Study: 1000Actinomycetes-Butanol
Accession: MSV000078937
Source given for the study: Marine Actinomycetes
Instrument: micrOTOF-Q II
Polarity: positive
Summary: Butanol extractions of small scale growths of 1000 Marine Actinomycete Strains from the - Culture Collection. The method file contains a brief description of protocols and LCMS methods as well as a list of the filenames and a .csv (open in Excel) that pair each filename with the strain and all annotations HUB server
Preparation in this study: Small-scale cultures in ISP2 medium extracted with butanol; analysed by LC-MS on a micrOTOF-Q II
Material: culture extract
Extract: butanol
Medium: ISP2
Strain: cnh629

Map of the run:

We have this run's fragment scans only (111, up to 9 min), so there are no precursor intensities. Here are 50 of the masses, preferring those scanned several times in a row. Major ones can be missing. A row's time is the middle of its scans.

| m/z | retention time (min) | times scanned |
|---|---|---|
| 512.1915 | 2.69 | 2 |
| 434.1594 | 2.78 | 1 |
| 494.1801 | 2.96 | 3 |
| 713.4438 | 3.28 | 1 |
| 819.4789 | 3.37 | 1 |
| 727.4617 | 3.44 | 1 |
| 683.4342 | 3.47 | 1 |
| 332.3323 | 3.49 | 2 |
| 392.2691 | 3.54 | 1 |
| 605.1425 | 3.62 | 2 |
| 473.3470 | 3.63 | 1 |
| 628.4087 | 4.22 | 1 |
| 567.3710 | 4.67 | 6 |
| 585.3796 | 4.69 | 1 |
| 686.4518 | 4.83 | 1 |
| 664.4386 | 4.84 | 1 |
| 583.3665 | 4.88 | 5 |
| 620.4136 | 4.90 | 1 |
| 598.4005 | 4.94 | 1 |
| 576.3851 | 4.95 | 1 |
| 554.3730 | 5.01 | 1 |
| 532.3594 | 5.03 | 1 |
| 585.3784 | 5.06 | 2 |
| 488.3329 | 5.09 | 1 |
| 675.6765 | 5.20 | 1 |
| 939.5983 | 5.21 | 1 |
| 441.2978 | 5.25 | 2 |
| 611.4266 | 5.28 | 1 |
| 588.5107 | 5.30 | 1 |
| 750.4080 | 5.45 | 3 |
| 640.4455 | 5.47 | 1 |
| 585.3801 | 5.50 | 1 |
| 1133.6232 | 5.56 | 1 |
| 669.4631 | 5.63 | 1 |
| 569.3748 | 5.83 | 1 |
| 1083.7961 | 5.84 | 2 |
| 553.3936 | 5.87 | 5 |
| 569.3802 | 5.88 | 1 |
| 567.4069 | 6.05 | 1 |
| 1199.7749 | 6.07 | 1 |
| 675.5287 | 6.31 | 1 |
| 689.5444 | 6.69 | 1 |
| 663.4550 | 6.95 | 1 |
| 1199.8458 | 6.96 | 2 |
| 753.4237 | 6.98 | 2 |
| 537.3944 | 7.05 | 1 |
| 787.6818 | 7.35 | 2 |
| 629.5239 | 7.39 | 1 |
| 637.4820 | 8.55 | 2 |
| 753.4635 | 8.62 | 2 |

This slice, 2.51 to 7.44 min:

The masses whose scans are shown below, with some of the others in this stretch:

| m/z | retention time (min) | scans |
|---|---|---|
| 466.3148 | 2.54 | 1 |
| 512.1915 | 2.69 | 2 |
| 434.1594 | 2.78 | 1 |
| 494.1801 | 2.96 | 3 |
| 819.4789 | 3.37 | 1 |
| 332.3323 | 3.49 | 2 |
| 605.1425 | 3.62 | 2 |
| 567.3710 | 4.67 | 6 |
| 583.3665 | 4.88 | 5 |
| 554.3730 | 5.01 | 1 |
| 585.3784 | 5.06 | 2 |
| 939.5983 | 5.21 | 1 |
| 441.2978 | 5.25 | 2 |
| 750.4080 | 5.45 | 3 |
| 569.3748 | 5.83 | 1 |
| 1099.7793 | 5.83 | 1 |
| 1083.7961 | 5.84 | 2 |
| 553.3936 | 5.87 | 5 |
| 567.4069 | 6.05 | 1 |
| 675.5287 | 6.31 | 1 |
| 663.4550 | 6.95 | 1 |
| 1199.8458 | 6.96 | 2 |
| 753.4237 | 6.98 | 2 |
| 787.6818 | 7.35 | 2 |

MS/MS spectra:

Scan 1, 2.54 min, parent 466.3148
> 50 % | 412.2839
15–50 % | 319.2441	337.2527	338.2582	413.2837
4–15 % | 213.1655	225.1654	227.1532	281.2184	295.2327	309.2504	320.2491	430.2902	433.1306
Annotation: [M+H]+ of C26H43NO6; best candidate, uncertain: glycocholic acid, CC(CCC(=O)NCC(=O)O)C1CCC2C3C(O)CC4CC(O)CCC4(C)C3CC(O)C12C. Confidence 0.54. Class: Steroids and steroid derivatives.
Candidates for C26H43NO6 [M+H]+, with the chance of each: glycocholic acid, CC(CCC(=O)NCC(=O)O)C1CCC2C3C(O)CC4CC(O)CCC4(C)C3CC(O)C12C 0.54 | CC(CCC(=O)NCC(=O)O)C1CCC2C3(O)CCC4CC(O)CCC4(C)C3CC(O)C12C 0.13 | CC(CCC(=O)NCC(=O)O)C1CCC2C3CC(O)C4CC(O)CCC4(C)C3CC(O)C12C 0.03 | not listed 0.30
Assigned peaks: 412.2839: C26H38NO3+ | 337.2527: C24H33O+ | 319.2441: C24H31+ | 225.1654: C17H21+ | 213.1655: C16H21+

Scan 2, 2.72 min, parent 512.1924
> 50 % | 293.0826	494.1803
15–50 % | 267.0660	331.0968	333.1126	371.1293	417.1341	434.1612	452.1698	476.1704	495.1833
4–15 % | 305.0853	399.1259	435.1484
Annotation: Candidate ion formulas, none certain: C25H31NNaO9+ 0.74; C31H30NO4S+ 0.12. If right, neutral C25H31NO9, [M+Na]+. Neutral losses: H2O to 494.1803, 2 H2O to 476.1704, C2H4O2 to 452.1698.

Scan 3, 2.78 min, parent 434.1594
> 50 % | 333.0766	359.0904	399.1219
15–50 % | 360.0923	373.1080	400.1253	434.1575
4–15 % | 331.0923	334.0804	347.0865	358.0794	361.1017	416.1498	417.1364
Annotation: Candidate ion formulas, none certain: C23H25NNaO6+ 0.44. Neutral losses: H2O + NH3 to 399.1219.

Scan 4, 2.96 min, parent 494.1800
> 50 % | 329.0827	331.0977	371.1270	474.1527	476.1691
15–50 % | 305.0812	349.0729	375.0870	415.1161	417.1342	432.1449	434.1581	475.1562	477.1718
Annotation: Reads as metal adduct ion. Confidence 0.56.

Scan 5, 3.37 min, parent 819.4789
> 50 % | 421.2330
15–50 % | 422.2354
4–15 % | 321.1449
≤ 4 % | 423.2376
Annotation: Best ion formula, uncertain: C36H78NaO14P2+. Confidence 0.82.

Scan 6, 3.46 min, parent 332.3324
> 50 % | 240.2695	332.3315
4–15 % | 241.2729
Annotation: [M]+ of C23H42N: Benzyl-dimethyl-tetradecylammonium, CCCCCCCCCCCCCC[N+](C)(C)Cc1ccccc1, or an isomer much like it. Confidence 0.97. Class: Benzene and substituted derivatives.
Assigned peaks: 332.3315: C23H42N+ (precursor) | 240.2695: C16H34N+

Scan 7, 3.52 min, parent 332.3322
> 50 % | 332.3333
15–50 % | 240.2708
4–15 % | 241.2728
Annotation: [M]+ of C23H42N: Benzyl-dimethyl-tetradecylammonium, CCCCCCCCCCCCCC[N+](C)(C)Cc1ccccc1, or an isomer much like it. Confidence 0.97. Class: Benzene and substituted derivatives.
Assigned peaks: 332.3333: C23H42N+ (precursor) | 240.2708: C16H34N+

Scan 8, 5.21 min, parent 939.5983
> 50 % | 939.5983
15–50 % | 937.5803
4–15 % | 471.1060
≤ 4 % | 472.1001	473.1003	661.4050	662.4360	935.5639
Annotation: Best ion formula, uncertain: C49H89NaO13P+.

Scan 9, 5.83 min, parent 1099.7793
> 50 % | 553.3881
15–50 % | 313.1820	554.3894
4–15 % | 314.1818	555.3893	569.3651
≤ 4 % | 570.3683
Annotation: Best ion formula, uncertain: C60H116KO10S2+. This ion alone may not settle the call. Much of the strong signal is not assigned to this ion.

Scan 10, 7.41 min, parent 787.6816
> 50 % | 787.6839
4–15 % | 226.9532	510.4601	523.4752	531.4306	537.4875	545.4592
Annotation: Likely formula C48H92O6 ([M+Na]+, ion C48H92NaO6+). Confidence 0.72. Class: Glycerolipids.
Assigned peaks: 787.6839: C48H92NaO6+ (precursor) | 545.4592: C33H62NaO4+

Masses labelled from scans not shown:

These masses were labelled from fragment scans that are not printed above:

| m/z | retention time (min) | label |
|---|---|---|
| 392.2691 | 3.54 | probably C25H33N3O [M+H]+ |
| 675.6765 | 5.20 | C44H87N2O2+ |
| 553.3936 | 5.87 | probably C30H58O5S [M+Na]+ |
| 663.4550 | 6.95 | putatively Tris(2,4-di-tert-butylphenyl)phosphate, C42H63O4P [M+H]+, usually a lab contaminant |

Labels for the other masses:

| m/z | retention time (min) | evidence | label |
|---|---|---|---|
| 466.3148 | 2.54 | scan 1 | tentatively glycocholic acid, C26H43NO6 [M+H]+ |
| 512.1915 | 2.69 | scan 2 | unknown |
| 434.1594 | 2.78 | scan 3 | unknown |
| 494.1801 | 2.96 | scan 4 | probably a metal adduct ion |
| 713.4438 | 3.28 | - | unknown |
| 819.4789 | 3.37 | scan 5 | tentatively C36H78NaO14P2+ |
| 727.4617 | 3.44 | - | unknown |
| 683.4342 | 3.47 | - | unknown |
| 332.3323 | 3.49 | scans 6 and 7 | Benzyl-dimethyl-tetradecylammonium or an isomer, C23H42N [M]+, usually a lab contaminant |
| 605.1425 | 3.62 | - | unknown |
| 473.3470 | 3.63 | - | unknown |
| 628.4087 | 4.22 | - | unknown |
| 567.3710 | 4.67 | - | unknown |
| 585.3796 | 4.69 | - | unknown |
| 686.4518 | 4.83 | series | likely an ethoxylated polymer, in a series 44.026 Da apart in neutral mass |
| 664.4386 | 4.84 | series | likely an ethoxylated polymer, in a series 44.026 Da apart in neutral mass |
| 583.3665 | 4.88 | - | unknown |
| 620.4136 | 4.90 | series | likely an ethoxylated polymer, in a series 44.026 Da apart in neutral mass |
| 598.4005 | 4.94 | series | likely an ethoxylated polymer, in a series 44.026 Da apart in neutral mass |
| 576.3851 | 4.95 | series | likely an ethoxylated polymer, in a series 44.026 Da apart in neutral mass |
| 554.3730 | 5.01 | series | likely an ethoxylated polymer, in a series 44.026 Da apart in neutral mass |
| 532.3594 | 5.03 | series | likely an ethoxylated polymer, in a series 44.026 Da apart in neutral mass |
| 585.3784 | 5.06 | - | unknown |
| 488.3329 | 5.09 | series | likely an ethoxylated polymer, in a series 44.026 Da apart in neutral mass |
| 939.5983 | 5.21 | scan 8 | tentatively C49H89NaO13P+ |
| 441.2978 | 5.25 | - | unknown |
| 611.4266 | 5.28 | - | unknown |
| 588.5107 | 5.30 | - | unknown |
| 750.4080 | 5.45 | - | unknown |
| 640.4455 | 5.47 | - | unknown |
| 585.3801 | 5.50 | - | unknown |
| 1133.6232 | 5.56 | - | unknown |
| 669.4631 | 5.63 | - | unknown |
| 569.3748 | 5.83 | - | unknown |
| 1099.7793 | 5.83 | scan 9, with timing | probably [2M+K]+ of the molecule that gives 553.3936 (C30H58O5S) |
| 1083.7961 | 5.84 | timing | probably [2M+Na]+ of the molecule that gives 553.3936 (C30H58O5S) |
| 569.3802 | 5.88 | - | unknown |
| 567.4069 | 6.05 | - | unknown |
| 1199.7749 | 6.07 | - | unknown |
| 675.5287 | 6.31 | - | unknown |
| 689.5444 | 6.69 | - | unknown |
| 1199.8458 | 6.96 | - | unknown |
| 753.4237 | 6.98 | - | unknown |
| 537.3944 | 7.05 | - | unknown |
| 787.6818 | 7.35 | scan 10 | probably C48H92O6 [M+Na]+ |
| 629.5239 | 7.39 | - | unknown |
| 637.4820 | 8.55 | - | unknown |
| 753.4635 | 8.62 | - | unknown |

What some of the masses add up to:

- At 5.87 min, 3 masses probably come from one molecule, C30H58O5S: 553.3936 [M+Na]+, 1083.7961 [2M+Na]+ and 1099.7793 [2M+K]+.